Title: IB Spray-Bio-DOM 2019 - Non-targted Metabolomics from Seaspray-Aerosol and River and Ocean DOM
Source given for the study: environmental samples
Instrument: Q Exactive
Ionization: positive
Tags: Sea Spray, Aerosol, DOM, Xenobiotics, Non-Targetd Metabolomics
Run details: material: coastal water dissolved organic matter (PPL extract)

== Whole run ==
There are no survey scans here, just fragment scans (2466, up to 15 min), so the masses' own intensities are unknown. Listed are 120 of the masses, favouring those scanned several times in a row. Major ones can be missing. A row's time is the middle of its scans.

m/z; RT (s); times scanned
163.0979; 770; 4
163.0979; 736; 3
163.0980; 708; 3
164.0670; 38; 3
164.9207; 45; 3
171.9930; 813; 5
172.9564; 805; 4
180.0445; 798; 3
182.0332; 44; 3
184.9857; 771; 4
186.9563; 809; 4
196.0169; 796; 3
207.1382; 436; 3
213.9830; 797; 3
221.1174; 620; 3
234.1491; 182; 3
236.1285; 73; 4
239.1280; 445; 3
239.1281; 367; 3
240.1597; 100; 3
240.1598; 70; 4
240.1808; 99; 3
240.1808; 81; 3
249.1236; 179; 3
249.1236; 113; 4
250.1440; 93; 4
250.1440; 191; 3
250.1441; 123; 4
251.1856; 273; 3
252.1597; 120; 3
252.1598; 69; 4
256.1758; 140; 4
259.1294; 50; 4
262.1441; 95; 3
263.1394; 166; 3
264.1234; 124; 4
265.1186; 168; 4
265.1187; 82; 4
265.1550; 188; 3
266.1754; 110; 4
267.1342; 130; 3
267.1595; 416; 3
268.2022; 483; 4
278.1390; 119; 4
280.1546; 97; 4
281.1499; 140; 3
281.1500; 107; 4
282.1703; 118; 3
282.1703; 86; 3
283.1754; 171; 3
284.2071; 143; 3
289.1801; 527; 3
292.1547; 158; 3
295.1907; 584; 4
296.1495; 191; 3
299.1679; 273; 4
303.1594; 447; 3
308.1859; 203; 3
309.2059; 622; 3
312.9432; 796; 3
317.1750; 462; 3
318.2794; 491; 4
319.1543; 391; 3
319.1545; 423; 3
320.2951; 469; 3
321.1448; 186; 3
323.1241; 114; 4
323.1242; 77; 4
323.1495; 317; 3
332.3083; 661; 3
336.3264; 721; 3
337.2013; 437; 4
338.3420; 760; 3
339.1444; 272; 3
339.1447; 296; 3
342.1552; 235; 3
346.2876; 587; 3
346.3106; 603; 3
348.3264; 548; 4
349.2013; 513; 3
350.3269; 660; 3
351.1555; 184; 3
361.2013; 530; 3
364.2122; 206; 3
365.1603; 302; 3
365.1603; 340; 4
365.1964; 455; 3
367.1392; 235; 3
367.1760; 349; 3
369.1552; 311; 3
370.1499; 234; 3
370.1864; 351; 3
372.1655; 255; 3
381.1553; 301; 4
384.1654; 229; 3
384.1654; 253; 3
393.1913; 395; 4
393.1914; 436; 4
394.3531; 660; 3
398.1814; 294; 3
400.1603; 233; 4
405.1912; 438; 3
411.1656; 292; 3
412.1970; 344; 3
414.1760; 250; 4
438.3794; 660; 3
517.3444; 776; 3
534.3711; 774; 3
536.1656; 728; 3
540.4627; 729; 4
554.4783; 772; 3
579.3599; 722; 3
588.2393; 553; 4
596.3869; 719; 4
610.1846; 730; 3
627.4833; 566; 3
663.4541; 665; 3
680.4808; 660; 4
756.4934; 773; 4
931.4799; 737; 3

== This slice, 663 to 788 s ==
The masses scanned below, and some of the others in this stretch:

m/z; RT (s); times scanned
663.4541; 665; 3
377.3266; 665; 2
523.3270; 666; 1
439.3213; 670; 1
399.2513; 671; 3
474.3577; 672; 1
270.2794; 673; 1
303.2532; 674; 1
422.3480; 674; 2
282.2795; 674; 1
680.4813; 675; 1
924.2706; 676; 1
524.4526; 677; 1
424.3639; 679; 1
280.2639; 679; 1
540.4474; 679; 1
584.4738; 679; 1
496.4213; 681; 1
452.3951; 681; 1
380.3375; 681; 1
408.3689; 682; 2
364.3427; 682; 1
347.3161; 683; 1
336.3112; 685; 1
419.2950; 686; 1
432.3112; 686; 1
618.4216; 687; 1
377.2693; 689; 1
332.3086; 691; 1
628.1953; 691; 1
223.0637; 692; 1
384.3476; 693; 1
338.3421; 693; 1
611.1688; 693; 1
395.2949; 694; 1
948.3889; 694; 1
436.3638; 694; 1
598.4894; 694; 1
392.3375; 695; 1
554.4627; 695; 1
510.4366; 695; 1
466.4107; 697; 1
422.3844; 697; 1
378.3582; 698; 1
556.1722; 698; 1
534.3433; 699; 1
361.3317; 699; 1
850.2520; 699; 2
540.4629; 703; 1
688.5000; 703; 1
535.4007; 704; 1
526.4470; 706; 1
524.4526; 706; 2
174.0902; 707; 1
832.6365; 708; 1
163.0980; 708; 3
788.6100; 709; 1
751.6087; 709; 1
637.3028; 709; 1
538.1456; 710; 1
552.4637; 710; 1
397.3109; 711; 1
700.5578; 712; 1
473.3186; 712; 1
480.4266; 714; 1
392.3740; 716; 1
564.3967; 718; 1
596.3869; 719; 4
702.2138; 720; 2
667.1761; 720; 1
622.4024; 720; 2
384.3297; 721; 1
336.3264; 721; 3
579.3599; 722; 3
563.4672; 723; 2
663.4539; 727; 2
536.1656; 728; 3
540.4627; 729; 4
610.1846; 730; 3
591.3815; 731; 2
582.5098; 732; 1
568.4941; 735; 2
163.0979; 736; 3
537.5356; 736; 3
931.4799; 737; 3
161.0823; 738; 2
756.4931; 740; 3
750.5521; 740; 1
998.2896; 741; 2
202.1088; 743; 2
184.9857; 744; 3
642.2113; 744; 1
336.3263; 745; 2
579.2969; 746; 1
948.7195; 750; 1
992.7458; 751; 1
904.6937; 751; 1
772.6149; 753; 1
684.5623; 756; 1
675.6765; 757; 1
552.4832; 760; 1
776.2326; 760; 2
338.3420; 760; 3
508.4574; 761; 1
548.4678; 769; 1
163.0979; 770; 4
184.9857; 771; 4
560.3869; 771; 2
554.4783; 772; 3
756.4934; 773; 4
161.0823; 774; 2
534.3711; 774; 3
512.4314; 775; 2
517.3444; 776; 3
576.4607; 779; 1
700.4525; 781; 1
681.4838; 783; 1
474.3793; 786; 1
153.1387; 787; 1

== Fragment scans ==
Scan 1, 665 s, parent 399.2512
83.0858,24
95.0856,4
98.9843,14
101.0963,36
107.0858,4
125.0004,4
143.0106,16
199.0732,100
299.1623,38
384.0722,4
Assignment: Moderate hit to Tri(butoxyethyl)phosphate, CCCCOCCOP(=O)(OCCOCCCC)OCCOCCCC; C18H39O7P as [M+H]+. The formula is firmer than the structure. (Organic phosphoric acids and derivatives).
Peak assignments: 299.1623 = C12H28O6P+; 199.0732 = C6H16O5P+; 143.0106 = C2H8O5P+; 125.0004 = C2H6O4P+; 101.0963 = C6H13O+; 98.9843 = H4O4P+; 83.0858 = C6H11+

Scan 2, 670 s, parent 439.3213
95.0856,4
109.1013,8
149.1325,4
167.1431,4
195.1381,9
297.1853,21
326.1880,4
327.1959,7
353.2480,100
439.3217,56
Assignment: Composition C29H43O3+; not identified further. (p = 0.97).
Peak assignments: 439.3217 = precursor; 353.2480 = C24H33O2+ loss of C5H10O; 327.1959 = C21H27O3+; 297.1853 = C20H25O2+; 195.1381 = C12H19O2+; 109.1013 = C8H13+

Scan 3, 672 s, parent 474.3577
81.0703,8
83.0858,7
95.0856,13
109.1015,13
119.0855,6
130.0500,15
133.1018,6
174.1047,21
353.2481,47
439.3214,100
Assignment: Likely formula C29H44O4 ([M+NH4]+, ion C29H48NO4+). (p = 0.90).
Peak assignments: 439.3214 = C29H43O3+ loss of H2O + NH3; 174.1047 = C12H14O+•; 133.1018 = C10H13+; 119.0855 = C9H11+; 109.1015 = C8H13+; 95.0856 = C7H11+; 83.0858 = C6H11+; 81.0703 = C6H9+

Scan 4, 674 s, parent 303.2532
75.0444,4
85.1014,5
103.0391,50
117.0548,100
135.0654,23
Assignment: Likely formula C17H34O4 ([M+H]+, ion C17H35O4+). (p = 0.98).
Peak assignments: 135.0654 = C5H11O4+; 117.0548 = C5H9O3+; 103.0391 = C4H7O3+; 85.1014 = C6H13+; 75.0444 = C3H7O2+

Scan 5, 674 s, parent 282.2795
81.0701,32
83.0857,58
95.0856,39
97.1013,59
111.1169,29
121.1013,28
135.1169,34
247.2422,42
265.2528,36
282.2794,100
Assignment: Composition C18H36NO+; not identified further. (p = 1.00). Likely class: Fatty Acyls. Possibly formed in the source.
Peak assignments: 282.2794 = precursor; 265.2528 = C18H33O+ loss of NH3; 247.2422 = C18H31+ loss of H2O + NH3; 135.1169 = C10H15+; 121.1013 = C9H13+; 111.1169 = C8H15+; 97.1013 = C7H13+; 95.0856 = C7H11+; 83.0857 = C6H11+; 81.0701 = C6H9+

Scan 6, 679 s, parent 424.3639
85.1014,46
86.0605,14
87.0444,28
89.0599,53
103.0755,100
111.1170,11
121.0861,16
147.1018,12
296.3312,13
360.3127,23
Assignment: Likely formula C22H46O6 ([M+NH4]+, ion C22H50NO6+). (p = 0.97). Likely class: Organooxygen compounds.
Peak assignments: 296.3312 = C20H42N+; 147.1018 = C7H15O3+; 121.0861 = C5H13O3+; 111.1170 = C8H15+; 103.0755 = C5H11O2+; 87.0444 = C4H7O2+; 85.1014 = C6H13+

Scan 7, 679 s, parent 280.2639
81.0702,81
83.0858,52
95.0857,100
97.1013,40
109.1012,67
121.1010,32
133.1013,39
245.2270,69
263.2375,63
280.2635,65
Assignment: Likely the lipid FA 18:2 amide (C18H33NO, [M+H]+). (p = 0.78).
Peak assignments: 280.2635 = precursor; 263.2375 = C18H31O+ loss of NH3; 245.2270 = C18H29+ loss of H2O + NH3; 133.1013 = C10H13+; 121.1010 = C9H13+; 109.1012 = C8H13+; 97.1013 = C7H13+; 95.0857 = C7H11+; 83.0858 = C6H11+; 81.0702 = C6H9+

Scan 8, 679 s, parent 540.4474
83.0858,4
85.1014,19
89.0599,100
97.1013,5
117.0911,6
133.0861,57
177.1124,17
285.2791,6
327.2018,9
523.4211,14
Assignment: Likely formula C28H58O8 ([M+NH4]+, ion C28H62NO8+). (p = 0.99).
Structure candidates for C28H58O8 [M+NH4]+, most likely first: CCCCCCCCCCCCCCOCCOCCOCCOCCOCCOCCOCCO: 50%; other: 50%
Peak assignments: 523.4211 = C28H59O8+ loss of NH3; 327.2018 = C14H31O8+; 285.2791 = C18H37O2+; 117.0911 = C6H13O2+; 97.1013 = C7H13+; 85.1014 = C6H13+; 83.0858 = C6H11+

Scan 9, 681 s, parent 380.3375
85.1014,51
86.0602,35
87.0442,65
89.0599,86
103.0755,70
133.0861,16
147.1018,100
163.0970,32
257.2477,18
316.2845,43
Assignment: Composition C20H46NO5+; not identified further. (p = 0.98). Likely class: Organooxygen compounds.
Peak assignments: 316.2845 = C18H38NO3+; 163.0970 = C7H15O4+; 147.1018 = C7H15O3+; 103.0755 = C5H11O2+; 87.0442 = C4H7O2+; 85.1014 = C6H13+

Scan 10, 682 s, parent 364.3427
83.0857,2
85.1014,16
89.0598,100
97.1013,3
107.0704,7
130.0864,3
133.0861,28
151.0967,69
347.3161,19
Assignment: [M+NH4]+ of C20H42O4; a weak lead is 2-[2-(2-tetradecoxyethoxy)ethoxy]ethanol, CCCCCCCCCCCCCCOCCOCCOCCO or something close to it. (p = 0.53).
Structure candidates for C20H42O4 [M+NH4]+, most likely first: 2-[2-(2-tetradecoxyethoxy)ethoxy]ethanol, CCCCCCCCCCCCCCOCCOCCOCCO: 45%; other: 55%
Peak assignments: 347.3161 = C20H43O4+ loss of NH3; 151.0967 = C6H15O4+; 107.0704 = C4H11O3+; 85.1014 = C6H13+

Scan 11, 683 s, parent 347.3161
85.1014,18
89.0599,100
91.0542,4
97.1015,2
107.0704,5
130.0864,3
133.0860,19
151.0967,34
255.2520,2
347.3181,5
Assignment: Appears at about the same time as scan 10, and the two masses fit one molecule, C20H42O4, as [M+NH4]+ there and [M+H]+ here. That would make the ion C20H43O4+.
Peak assignments: 347.3181 = precursor; 151.0967 = C6H15O4+; 107.0704 = C4H11O3+; 91.0542 = C7H7+; 85.1014 = C6H13+

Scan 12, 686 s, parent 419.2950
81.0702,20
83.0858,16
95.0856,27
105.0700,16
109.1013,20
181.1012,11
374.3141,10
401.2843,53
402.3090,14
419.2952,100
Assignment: Composition C29H39O2+; not identified further. (p = 0.91).
Peak assignments: 419.2952 = precursor; 401.2843 = C29H37O+ loss of H2O; 181.1012 = C14H13+; 109.1013 = C8H13+; 105.0700 = C8H9+; 95.0856 = C7H11+; 83.0858 = C6H11+; 81.0702 = C6H9+

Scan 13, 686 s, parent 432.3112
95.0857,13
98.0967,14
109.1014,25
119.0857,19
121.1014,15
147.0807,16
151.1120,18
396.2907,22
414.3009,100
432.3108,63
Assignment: Composition C26H42NO4+; not identified further. (p = 1.00).
Peak assignments: 432.3108 = precursor; 414.3009 = C26H40NO3+ loss of H2O; 396.2907 = C26H38NO2+ loss of 2 H2O; 151.1120 = C10H15O+; 147.0807 = C10H11O+; 121.1014 = C9H13+; 119.0857 = C9H11+; 109.1014 = C8H13+; 98.0967 = C6H12N+; 95.0857 = C7H11+

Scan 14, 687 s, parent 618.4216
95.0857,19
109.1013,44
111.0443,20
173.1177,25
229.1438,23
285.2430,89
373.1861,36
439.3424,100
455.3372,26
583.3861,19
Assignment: Likely formula C32H56O10 ([M+NH4]+, ion C32H60NO10+). (p = 0.98).
Peak assignments: 583.3861 = C32H55O9+ loss of H2O + NH3; 455.3372 = C26H47O6+; 439.3424 = C26H47O5+; 373.1861 = C18H29O8+; 285.2430 = C17H33O3+; 229.1438 = C12H21O4+; 173.1177 = C9H17O3+; 111.0443 = C6H7O2+; 109.1013 = C8H13+; 95.0857 = C7H11+

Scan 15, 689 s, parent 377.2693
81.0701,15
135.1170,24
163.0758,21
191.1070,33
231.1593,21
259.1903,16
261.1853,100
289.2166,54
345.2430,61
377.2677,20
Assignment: Composition C23H37O4+; not identified further. (p = 0.99).
Peak assignments: 377.2677 = precursor; 345.2430 = C22H33O3+ loss of CH4O; 289.2166 = C19H29O2+ loss of C4H8O2; 261.1853 = C17H25O2+; 259.1903 = C14H27O4+; 231.1593 = C12H23O4+; 191.1070 = C12H15O2+; 163.0758 = C10H11O2+; 135.1170 = C10H15+; 81.0701 = C6H9+

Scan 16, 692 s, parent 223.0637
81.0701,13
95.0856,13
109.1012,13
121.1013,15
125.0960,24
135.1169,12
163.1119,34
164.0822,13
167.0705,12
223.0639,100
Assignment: Small ions: 125.0960 C8H13O+, 95.0856 C7H11+, 81.0701 C6H9+. No formula scored well. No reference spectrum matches.

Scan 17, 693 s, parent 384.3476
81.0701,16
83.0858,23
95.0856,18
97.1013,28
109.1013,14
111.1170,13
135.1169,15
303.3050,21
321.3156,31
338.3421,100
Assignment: Likely formula C23H45NO3 ([M+H]+, ion C23H46NO3+). (p = 0.98).
Structure candidates for C23H45NO3 [M+H]+, most likely first: 23-amino-23-oxotricosanoic acid, NC(=O)CCCCCCCCCCCCCCCCCCCCCC(=O)O: 14%; other: 86%
Peak assignments: 338.3421 = C22H44NO+ loss of CH2O2; 321.3156 = C22H41O+ loss of CH5NO2; 303.3050 = C22H39+; 135.1169 = C10H15+; 111.1170 = C8H15+; 109.1013 = C8H13+; 97.1013 = C7H13+; 95.0856 = C7H11+; 83.0858 = C6H11+; 81.0701 = C6H9+

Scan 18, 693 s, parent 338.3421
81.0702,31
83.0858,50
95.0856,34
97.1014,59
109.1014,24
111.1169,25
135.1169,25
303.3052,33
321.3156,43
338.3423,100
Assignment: Composition C22H44NO+; not identified further. (p = 1.00). Likely class: Fatty Acyls.
Peak assignments: 338.3423 = precursor; 321.3156 = C22H41O+ loss of NH3; 303.3052 = C22H39+ loss of H2O + NH3; 135.1169 = C10H15+; 111.1169 = C8H15+; 109.1014 = C8H13+; 97.1014 = C7H13+; 95.0856 = C7H11+; 83.0858 = C6H11+; 81.0702 = C6H9+

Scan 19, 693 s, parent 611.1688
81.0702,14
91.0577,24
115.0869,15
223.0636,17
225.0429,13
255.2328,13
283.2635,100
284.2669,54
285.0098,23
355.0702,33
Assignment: Likely siloxane background ion. This scan alone may not settle the call. (p = 0.93)

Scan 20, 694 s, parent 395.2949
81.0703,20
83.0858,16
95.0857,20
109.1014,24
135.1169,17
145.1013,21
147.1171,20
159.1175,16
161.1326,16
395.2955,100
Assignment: Composition C27H39O2+; not identified further. (p = 1.00).
Peak assignments: 395.2955 = precursor; 161.1326 = C12H17+; 159.1175 = C12H15+; 147.1171 = C11H15+; 145.1013 = C11H13+; 135.1169 = C10H15+; 109.1014 = C8H13+; 95.0857 = C7H11+; 83.0858 = C6H11+; 81.0703 = C6H9+

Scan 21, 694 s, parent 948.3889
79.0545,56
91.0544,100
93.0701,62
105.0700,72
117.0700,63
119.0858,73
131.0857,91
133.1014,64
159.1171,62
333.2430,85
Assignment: Small ions: 159.1171 C12H15+, 133.1014 C10H13+, 131.0857 C10H11+, 119.0858 C9H11+, 117.0700 C9H9+, 105.0700 C8H9+, 93.0701 C7H9+, 91.0544 C7H7+, 79.0545 C6H7+. Often a marker: 91.0544 (benzyl or tropylium); isomers are possible. No formula scored well. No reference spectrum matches.

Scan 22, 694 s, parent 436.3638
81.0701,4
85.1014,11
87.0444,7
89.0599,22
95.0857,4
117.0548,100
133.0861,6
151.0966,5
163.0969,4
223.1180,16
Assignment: Likely formula C23H46O6 ([M+NH4]+, ion C23H50NO6+). (p = 0.96).
Structure candidates for C23H46O6 [M+NH4]+, most likely first: CCCCCCCCCCCCCCOCCOCCOCCOCC(=O)OC (in silico): 20%; other: 80%
Peak assignments: 223.1180 = C9H19O6+; 151.0966 = C6H15O4+; 117.0548 = C5H9O3+; 87.0444 = C4H7O2+; 85.1014 = C6H13+

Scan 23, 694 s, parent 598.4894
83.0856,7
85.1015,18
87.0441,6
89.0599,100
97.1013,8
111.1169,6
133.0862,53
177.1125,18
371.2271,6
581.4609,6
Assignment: [M+NH4]+ of C31H64O9; a weak lead is CCCCCCCCCCCCCCCOCCOCCOCCOCCOCCOCCOCCOCCO or something close to it. (p = 0.66). Likely class: Organooxygen compounds.
Peak assignments: 371.2271 = C16H35O9+; 111.1169 = C8H15+; 97.1013 = C7H13+; 87.0441 = C4H7O2+; 85.1015 = C6H13+; 83.0856 = C6H11+

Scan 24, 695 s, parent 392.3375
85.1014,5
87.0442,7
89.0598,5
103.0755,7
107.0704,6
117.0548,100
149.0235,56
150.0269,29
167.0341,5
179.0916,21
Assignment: Likely formula C21H42O5 ([M+NH4]+, ion C21H46NO5+). This scan alone may not settle the call. (p = 0.81).
Structure candidates for C21H42O5 [M+NH4]+, most likely first: CCCCCCCCCCCCCCOCCOCCOCC(=O)OC (in silico): 14%; other: 86%
Peak assignments: 179.0916 = C7H15O5+; 117.0548 = C5H9O3+; 107.0704 = C4H11O3+; 103.0755 = C5H11O2+; 87.0442 = C4H7O2+; 85.1014 = C6H13+

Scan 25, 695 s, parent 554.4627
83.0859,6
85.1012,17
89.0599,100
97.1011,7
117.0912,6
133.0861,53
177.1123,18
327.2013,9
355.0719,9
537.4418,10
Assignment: Likely formula C29H60O8 ([M+NH4]+, ion C29H64NO8+). (p = 0.95). Likely class: Organooxygen compounds.
Structure candidates for C29H60O8 [M+NH4]+, most likely first: CCCCCCCCCCCCCCCOCCOCCOCCOCCOCCOCCOCCO: 48%; other: 52%
Peak assignments: 327.2013 = C14H31O8+; 117.0912 = C6H13O2+; 97.1011 = C7H13+; 85.1012 = C6H13+; 83.0859 = C6H11+

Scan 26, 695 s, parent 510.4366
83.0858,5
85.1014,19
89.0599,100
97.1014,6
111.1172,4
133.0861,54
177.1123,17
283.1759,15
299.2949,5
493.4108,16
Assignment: [M+NH4]+ of C27H56O7; a weak lead is CCCCCCCCCCCCCCCOCCOCCOCCOCCOCCOCCO or something close to it. (p = 0.50). Likely class: Organooxygen compounds.
Peak assignments: 493.4108 = C27H57O7+ loss of NH3; 283.1759 = C12H27O7+; 97.1014 = C7H13+; 85.1014 = C6H13+; 83.0858 = C6H11+

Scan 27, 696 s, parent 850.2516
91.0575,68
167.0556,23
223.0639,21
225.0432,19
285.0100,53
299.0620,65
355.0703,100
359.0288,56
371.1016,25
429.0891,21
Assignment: Likely siloxane background ion. (p = 0.95)

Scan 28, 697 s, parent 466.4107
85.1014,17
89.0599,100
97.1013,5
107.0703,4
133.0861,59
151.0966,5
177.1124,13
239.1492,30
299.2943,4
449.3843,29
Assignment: [M+NH4]+ of C25H52O6; a weak lead is CCCCCCCCCCCCCCCOCCOCCOCCOCCOCCO or something close to it. (p = 0.54). Likely class: Organooxygen compounds.
Peak assignments: 449.3843 = C25H53O6+ loss of NH3; 239.1492 = C10H23O6+; 151.0966 = C6H15O4+; 107.0703 = C4H11O3+; 97.1013 = C7H13+; 85.1014 = C6H13+

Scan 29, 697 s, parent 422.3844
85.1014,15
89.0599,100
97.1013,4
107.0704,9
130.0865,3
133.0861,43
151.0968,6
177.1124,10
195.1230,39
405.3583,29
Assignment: [M+NH4]+ of C23H48O5; a weak lead is 2-[2-[2-(2-pentadecoxyethoxy)ethoxy]ethoxy]ethanol, CCCCCCCCCCCCCCCOCCOCCOCCOCCO or something close to it. (p = 0.52).
Peak assignments: 405.3583 = C23H49O5+ loss of NH3; 195.1230 = C8H19O5+; 151.0968 = C6H15O4+; 107.0704 = C4H11O3+; 97.1013 = C7H13+; 85.1014 = C6H13+

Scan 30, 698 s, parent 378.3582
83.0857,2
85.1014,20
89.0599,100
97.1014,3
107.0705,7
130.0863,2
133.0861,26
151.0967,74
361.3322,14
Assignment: [M+NH4]+ of C21H44O4; a weak lead is 2-[2-(2-pentadecoxyethoxy)ethoxy]ethanol, CCCCCCCCCCCCCCCOCCOCCOCCO or something close to it. (p = 0.66). Likely class: Organooxygen compounds.
Peak assignments: 361.3322 = C21H45O4+ loss of NH3; 151.0967 = C6H15O4+; 107.0705 = C4H11O3+; 85.1014 = C6H13+

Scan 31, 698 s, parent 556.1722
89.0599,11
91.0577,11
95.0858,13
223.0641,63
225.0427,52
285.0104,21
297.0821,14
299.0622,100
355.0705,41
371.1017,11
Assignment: Likely siloxane background ion. (p = 0.95)

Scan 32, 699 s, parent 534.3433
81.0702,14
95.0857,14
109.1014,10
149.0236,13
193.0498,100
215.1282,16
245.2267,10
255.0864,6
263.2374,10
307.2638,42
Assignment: Composition C30H48NO7+; not identified further. (p = 0.96).
Peak assignments: 307.2638 = C20H35O2+; 263.2374 = C18H31O+; 255.0864 = C12H15O6+; 245.2267 = C18H29+; 215.1282 = C11H19O4+; 193.0498 = C10H9O4+; 149.0236 = C8H5O3+; 109.1014 = C8H13+; 95.0857 = C7H11+; 81.0702 = C6H9+

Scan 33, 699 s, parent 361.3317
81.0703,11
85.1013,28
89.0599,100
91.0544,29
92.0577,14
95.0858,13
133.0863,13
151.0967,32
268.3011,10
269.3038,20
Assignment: Elutes with scan 30, and the two masses fit one molecule, C21H44O4, as [M+NH4]+ there and [M+H]+ here. That would make the ion C21H45O4+.
Structure candidates for C21H44O4 [M+H]+, most likely first: 2-[2-(2-pentadecoxyethoxy)ethoxy]ethanol, CCCCCCCCCCCCCCCOCCOCCOCCO: 47%; other: 53%
Peak assignments: 151.0967 = C6H15O4+; 95.0858 = C7H11+; 91.0544 = C7H7+; 85.1013 = C6H13+; 81.0703 = C6H9+

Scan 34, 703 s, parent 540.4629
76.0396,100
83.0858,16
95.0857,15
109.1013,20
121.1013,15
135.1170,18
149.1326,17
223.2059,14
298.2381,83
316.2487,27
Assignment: Composition C32H62NO5+; not identified further. (p = 1.00). Likely class: Carboxylic acids and derivatives.
Peak assignments: 316.2487 = C17H34NO4+; 298.2381 = C17H32NO3+; 223.2059 = C15H27O+; 149.1326 = C11H17+; 135.1170 = C10H15+; 121.1013 = C9H13+; 109.1013 = C8H13+; 95.0857 = C7H11+; 83.0858 = C6H11+; 76.0396 = C2H6NO2+

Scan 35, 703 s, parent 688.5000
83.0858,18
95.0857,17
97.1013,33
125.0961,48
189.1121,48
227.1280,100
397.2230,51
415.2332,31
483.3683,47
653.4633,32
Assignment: Tentative composition C37H70NO10+.
Peak assignments: 653.4633 = C37H65O9+ loss of H2O + NH3; 483.3683 = C28H51O6+; 415.2332 = C21H35O8+; 227.1280 = C12H19O4+; 189.1121 = C9H17O4+; 125.0961 = C8H13O+; 97.1013 = C7H13+; 95.0857 = C7H11+; 83.0858 = C6H11+

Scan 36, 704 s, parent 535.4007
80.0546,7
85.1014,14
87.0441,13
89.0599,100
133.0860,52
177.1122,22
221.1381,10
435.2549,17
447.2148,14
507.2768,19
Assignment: Small ions: 133.0860 C6H13O3+, 89.0599 C4H9O2+, 87.0441 C4H7O2+, 85.1014 C6H13+. Often a marker: 133.0860 (polyethylene glycol unit), 89.0599 (polyethylene glycol unit); isomers are possible. No formula scored well. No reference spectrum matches.

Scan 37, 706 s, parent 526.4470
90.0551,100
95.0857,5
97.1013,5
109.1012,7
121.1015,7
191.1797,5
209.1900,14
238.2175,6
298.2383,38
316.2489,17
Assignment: Composition C31H60NO5+; not identified further. (p = 1.00). Likely class: Carboxylic acids and derivatives.
Peak assignments: 316.2489 = C17H34NO4+; 298.2383 = C17H32NO3+; 238.2175 = C15H28NO+; 209.1900 = C14H25O+; 191.1797 = C14H23+; 121.1015 = C9H13+; 109.1012 = C8H13+; 97.1013 = C7H13+; 95.0857 = C7H11+; 90.0551 = C3H8NO2+

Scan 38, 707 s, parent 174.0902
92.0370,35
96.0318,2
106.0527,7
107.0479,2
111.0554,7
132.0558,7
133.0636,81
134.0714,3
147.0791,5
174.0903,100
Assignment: Small ions: 132.0558 C7H6N3+. No formula scored well. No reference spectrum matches.

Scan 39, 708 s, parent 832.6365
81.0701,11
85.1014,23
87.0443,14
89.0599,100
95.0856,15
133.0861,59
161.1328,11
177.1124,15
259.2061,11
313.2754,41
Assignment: [M+NH4]+ of C42H86O14; a weak lead is CCCCCCCCCCCCCCCCOCCOCCOCCOCCOCCOCCOCCOCCOCCOCCOCCOCCOCCO or something close to it. (p = 0.51).
Peak assignments: 259.2061 = C18H27O+; 177.1124 = C8H17O4+; 161.1328 = C12H17+; 133.0861 = C6H13O3+; 95.0856 = C7H11+; 89.0599 = C4H9O2+; 87.0443 = C4H7O2+; 85.1014 = C6H13+; 81.0701 = C6H9+

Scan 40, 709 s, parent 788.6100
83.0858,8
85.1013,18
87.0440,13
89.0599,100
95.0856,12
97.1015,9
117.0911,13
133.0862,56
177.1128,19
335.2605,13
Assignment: [M+NH4]+ of C40H82O13; a weak lead is CCCCCCCCCCCCCCCCOCCOCCOCCOCCOCCOCCOCCOCCOCCOCCOCCOCCO or something close to it. (p = 0.51).
Structure candidates for C40H82O13 [M+NH4]+, most likely first: CCCCCCCCCCCCCCCCOCCOCCOCCOCCOCCOCCOCCOCCOCCOCCOCCOCCO: 27%; other: 73%
Peak assignments: 335.2605 = C24H33N+•; 177.1128 = C8H17O4+; 133.0862 = C6H13O3+; 117.0911 = C6H13O2+; 97.1015 = C7H13+; 95.0856 = C7H11+; 89.0599 = C4H9O2+; 87.0440 = C4H7O2+; 85.1013 = C6H13+; 83.0858 = C6H11+

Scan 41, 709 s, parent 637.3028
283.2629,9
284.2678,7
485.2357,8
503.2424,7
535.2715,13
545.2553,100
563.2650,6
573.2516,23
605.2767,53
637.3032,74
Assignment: Likely formula C37H40N4O6 ([M+H]+, ion C37H41N4O6+). (p = 0.96). Likely class: Tetrapyrroles and derivatives.
Structure candidates for C37H40N4O6 [M+H]+, most likely first: C=Cc1c(C)c2cc3nc(c(CC(=O)OC)c4nc(cc5[nH]c(cc1[nH]2)c(C)c5CC)C(C)=C4C(=O)OC)C(=CCC(=O)OC)C3C: 26%; C=Cc1c(C)c2cc3nc(c(CCC(=O)OC)c4nc(cc5[nH]c(cc1[nH]2)c(C)c5CC)C(C)=C4C(=O)OC)C(CCC(=O)O)=C3C: 3%; other: 71%
Peak assignments: 637.3032 = precursor; 605.2767 = C36H37N4O5+ loss of CH4O; 563.2650 = C34H35N4O4+ loss of C3H6O2; 545.2553 = C34H33N4O3+ loss of C3H8O3; 535.2715 = C33H35N4O3+; 503.2424 = C31H35O6+

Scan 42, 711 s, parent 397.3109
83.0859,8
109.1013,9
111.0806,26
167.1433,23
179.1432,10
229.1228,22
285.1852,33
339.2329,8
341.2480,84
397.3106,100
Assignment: Tentative composition C27H41O2+. (p = 0.85).
Peak assignments: 397.3106 = precursor; 341.2480 = C23H33O2+ loss of C4H8; 339.2329 = C23H31O2+ loss of C4H10; 285.1852 = C19H25O2+; 229.1228 = C15H17O2+; 179.1432 = C12H19O+; 167.1433 = C11H19O+; 111.0806 = C7H11O+; 109.1013 = C8H13+; 83.0859 = C6H11+

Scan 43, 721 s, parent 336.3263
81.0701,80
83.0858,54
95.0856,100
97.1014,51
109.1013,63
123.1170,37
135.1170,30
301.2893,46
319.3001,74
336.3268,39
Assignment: Composition C22H42NO+; not identified further. (p = 0.99).
Peak assignments: 336.3268 = precursor; 319.3001 = C22H39O+ loss of NH3; 301.2893 = C22H37+ loss of H2O + NH3; 135.1170 = C10H15+; 123.1170 = C9H15+; 109.1013 = C8H13+; 97.1014 = C7H13+; 95.0856 = C7H11+; 83.0858 = C6H11+; 81.0701 = C6H9+

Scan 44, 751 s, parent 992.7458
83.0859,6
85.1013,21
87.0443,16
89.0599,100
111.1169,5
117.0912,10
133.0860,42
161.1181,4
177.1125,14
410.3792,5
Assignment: [M+NH4]+ of C50H102O17; a weak lead is CCCCCCCCCCCCCCCCCCOCCOCCOCCOCCOCCOCCOCCOCCOCCOCCOCCOCCOCCOCCOCCOCCO or something close to it. (p = 0.51).
Peak assignments: 410.3792 = C29H48N+; 177.1125 = C8H17O4+; 161.1181 = C8H17O3+; 133.0860 = C6H13O3+; 117.0912 = C6H13O2+; 111.1169 = C8H15+; 89.0599 = C4H9O2+; 87.0443 = C4H7O2+; 85.1013 = C6H13+; 83.0859 = C6H11+

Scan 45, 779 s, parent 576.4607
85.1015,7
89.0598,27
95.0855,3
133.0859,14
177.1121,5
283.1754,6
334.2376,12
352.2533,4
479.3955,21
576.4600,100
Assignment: Likely formula C33H63NO5 ([M+Na]+, ion C33H63NNaO5+). (p = 0.93). Likely class: Carboxylic acids and derivatives. Another ion of the same compound would help confirm this.
Peak assignments: 576.4600 = precursor; 95.0855 = C7H11+; 85.1015 = C6H13+

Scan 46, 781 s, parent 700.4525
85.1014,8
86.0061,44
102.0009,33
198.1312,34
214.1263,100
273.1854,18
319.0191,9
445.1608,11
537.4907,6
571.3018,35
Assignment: Small ions: 85.1014 C6H13+. No formula scored well. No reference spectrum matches.

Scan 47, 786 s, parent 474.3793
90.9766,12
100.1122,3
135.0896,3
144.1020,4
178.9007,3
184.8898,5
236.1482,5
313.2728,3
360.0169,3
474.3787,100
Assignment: Fragments are those of a lyso-DGTS or lyso-DGTA betaine lipid. Mass fits LDGTS 16:0, C26H51NO6, as [M+H]+.
Peak assignments: 474.3787 = precursor; 144.1020 = C7H14NO2+; 100.1122 = C6H14N+

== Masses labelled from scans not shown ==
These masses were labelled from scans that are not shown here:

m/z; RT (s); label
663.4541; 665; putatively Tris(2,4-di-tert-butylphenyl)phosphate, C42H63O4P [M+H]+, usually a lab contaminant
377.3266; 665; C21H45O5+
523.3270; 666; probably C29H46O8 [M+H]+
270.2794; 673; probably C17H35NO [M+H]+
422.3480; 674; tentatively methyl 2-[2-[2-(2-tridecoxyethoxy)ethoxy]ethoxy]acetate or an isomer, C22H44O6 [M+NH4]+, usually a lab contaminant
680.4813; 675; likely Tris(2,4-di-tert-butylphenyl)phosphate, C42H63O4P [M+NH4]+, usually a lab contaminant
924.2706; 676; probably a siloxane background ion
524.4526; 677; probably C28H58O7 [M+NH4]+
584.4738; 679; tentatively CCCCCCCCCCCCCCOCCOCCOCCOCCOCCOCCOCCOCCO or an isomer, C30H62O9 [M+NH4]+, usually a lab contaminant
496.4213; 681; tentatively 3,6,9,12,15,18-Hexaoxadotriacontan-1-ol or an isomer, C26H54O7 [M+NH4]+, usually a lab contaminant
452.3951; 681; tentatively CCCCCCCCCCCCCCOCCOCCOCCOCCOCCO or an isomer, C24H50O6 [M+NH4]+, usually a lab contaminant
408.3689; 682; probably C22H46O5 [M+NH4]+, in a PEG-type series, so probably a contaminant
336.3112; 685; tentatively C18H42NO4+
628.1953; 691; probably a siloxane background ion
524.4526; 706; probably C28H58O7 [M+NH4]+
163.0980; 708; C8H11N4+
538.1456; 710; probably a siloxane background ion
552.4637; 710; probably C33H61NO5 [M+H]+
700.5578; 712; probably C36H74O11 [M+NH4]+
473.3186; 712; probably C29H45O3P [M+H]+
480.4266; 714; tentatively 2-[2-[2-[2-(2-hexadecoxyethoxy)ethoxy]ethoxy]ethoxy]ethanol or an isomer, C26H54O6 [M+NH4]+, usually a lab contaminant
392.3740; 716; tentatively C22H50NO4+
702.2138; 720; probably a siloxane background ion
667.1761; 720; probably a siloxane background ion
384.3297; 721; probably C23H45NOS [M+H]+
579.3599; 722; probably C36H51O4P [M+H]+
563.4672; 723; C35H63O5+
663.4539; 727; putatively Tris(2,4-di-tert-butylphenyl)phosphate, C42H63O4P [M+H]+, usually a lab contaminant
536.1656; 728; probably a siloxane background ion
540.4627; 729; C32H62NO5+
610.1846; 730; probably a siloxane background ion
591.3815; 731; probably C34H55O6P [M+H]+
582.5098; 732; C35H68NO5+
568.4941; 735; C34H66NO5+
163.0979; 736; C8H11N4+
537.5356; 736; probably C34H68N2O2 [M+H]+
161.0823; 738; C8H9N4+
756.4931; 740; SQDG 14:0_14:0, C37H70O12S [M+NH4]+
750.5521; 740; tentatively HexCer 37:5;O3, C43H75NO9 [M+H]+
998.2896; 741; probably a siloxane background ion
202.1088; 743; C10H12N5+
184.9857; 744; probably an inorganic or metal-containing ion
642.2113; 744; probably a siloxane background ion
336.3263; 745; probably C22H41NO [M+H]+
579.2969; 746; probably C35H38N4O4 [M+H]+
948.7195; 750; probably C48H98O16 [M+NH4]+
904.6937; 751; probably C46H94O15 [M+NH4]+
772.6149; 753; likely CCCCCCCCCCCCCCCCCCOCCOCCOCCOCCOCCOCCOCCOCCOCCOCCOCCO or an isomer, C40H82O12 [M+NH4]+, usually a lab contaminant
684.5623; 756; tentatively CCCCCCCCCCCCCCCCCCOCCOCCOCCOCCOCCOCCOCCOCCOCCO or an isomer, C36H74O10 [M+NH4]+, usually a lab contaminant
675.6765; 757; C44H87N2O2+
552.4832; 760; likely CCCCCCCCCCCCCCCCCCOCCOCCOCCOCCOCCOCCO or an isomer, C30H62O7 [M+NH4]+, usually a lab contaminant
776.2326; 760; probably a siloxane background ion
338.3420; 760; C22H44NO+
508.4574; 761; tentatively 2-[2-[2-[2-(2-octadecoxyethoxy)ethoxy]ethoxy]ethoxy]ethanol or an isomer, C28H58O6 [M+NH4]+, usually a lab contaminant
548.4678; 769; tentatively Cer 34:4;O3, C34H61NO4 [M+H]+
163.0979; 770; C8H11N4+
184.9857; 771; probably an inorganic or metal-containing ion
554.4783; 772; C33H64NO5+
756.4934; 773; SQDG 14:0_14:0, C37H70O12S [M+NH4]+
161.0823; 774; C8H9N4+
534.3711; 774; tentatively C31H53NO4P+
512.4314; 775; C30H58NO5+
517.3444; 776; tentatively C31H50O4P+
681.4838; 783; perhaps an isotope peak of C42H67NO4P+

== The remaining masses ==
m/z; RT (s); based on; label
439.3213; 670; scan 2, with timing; probably [M+H-H2O]+ of the molecule that gives 474.3577 (C29H44O4)
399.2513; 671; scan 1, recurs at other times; tentatively Tri(butoxyethyl)phosphate or an isomer, C18H39O7P [M+H]+, usually a lab contaminant (perhaps background, or a peak's tail)
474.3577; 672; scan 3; probably C29H44O4 [M+NH4]+
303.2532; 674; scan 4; probably C17H34O4 [M+H]+
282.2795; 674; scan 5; C18H36NO+
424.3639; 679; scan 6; probably C22H46O6 [M+NH4]+
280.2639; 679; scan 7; likely FA 18:2 amide, C18H33NO [M+H]+
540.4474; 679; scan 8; probably C28H58O8 [M+NH4]+, in a PEG-type series, so probably a contaminant
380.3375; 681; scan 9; C20H46NO5+
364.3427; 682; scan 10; tentatively 2-[2-(2-tetradecoxyethoxy)ethoxy]ethanol or an isomer, C20H42O4 [M+NH4]+, usually a lab contaminant
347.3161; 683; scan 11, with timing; probably [M+H]+ of the molecule that gives 364.3427 (tentatively 2-[2-(2-tetradecoxyethoxy)ethoxy]ethanol or an isomer), usually a lab contaminant
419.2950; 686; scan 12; C29H39O2+
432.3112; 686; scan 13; C26H42NO4+
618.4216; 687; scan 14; probably C32H56O10 [M+NH4]+
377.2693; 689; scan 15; C23H37O4+
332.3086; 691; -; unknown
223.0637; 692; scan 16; unknown
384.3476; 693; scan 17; probably C23H45NO3 [M+H]+
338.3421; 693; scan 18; C22H44NO+
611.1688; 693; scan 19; probably a siloxane background ion
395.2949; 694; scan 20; C27H39O2+
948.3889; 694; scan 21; unknown
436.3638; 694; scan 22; probably C23H46O6 [M+NH4]+
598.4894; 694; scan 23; tentatively CCCCCCCCCCCCCCCOCCOCCOCCOCCOCCOCCOCCOCCO or an isomer, C31H64O9 [M+NH4]+, usually a lab contaminant
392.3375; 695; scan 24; probably C21H42O5 [M+NH4]+
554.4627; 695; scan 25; probably C29H60O8 [M+NH4]+, in a PEG-type series, so probably a contaminant
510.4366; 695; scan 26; tentatively CCCCCCCCCCCCCCCOCCOCCOCCOCCOCCOCCO or an isomer, C27H56O7 [M+NH4]+, usually a lab contaminant
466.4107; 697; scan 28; tentatively CCCCCCCCCCCCCCCOCCOCCOCCOCCOCCO or an isomer, C25H52O6 [M+NH4]+, usually a lab contaminant
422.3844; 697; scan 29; tentatively 2-[2-[2-(2-pentadecoxyethoxy)ethoxy]ethoxy]ethanol or an isomer, C23H48O5 [M+NH4]+, usually a lab contaminant
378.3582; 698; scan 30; tentatively 2-[2-(2-pentadecoxyethoxy)ethoxy]ethanol or an isomer, C21H44O4 [M+NH4]+, usually a lab contaminant
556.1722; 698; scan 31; probably a siloxane background ion
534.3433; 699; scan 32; C30H48NO7+
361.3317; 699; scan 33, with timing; probably [M+H]+ of the molecule that gives 378.3582 (tentatively 2-[2-(2-pentadecoxyethoxy)ethoxy]ethanol or an isomer), usually a lab contaminant
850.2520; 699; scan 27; probably a siloxane background ion
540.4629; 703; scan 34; C32H62NO5+
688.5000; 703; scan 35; tentatively C37H70NO10+
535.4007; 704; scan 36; unknown
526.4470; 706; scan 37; C31H60NO5+
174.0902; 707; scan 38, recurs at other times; unknown (perhaps background, or a peak's tail)
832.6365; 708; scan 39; tentatively CCCCCCCCCCCCCCCCOCCOCCOCCOCCOCCOCCOCCOCCOCCOCCOCCOCCOCCO or an isomer, C42H86O14 [M+NH4]+, usually a lab contaminant
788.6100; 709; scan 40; tentatively CCCCCCCCCCCCCCCCOCCOCCOCCOCCOCCOCCOCCOCCOCCOCCOCCOCCO or an isomer, C40H82O13 [M+NH4]+, usually a lab contaminant
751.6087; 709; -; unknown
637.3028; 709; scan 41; probably C37H40N4O6 [M+H]+
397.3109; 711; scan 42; tentatively C27H41O2+
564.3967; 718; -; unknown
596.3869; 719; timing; probably [M+NH4]+ of the molecule that gives 579.3599 (C36H51O4P)
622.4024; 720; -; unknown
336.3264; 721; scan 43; C22H42NO+
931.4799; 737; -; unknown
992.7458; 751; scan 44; tentatively CCCCCCCCCCCCCCCCCCOCCOCCOCCOCCOCCOCCOCCOCCOCCOCCOCCOCCOCCOCCOCCOCCO or an isomer, C50H102O17 [M+NH4]+, usually a lab contaminant
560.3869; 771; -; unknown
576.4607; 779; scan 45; probably C33H63NO5 [M+Na]+
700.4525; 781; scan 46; unknown
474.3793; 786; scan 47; LDGTS 16:0, C26H51NO6 [M+H]+
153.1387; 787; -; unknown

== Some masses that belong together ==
- At 672 s, 2 masses probably come from one molecule, C29H44O4: 474.3577 [M+NH4]+ and 439.3213 [M+H-H2O]+.
- At 682 s, 2 masses probably come from one molecule, tentatively 2-[2-(2-tetradecoxyethoxy)ethoxy]ethanol or an isomer (C20H42O4), usually a lab contaminant: 364.3427 [M+NH4]+ and 347.3161 [M+H]+.
- At 698 s, 2 masses probably come from one molecule, tentatively 2-[2-(2-pentadecoxyethoxy)ethoxy]ethanol or an isomer (C21H44O4), usually a lab contaminant: 378.3582 [M+NH4]+ and 361.3317 [M+H]+.
- At 722 s, 2 masses probably come from one molecule, C36H51O4P: 579.3599 [M+H]+ and 596.3869 [M+NH4]+.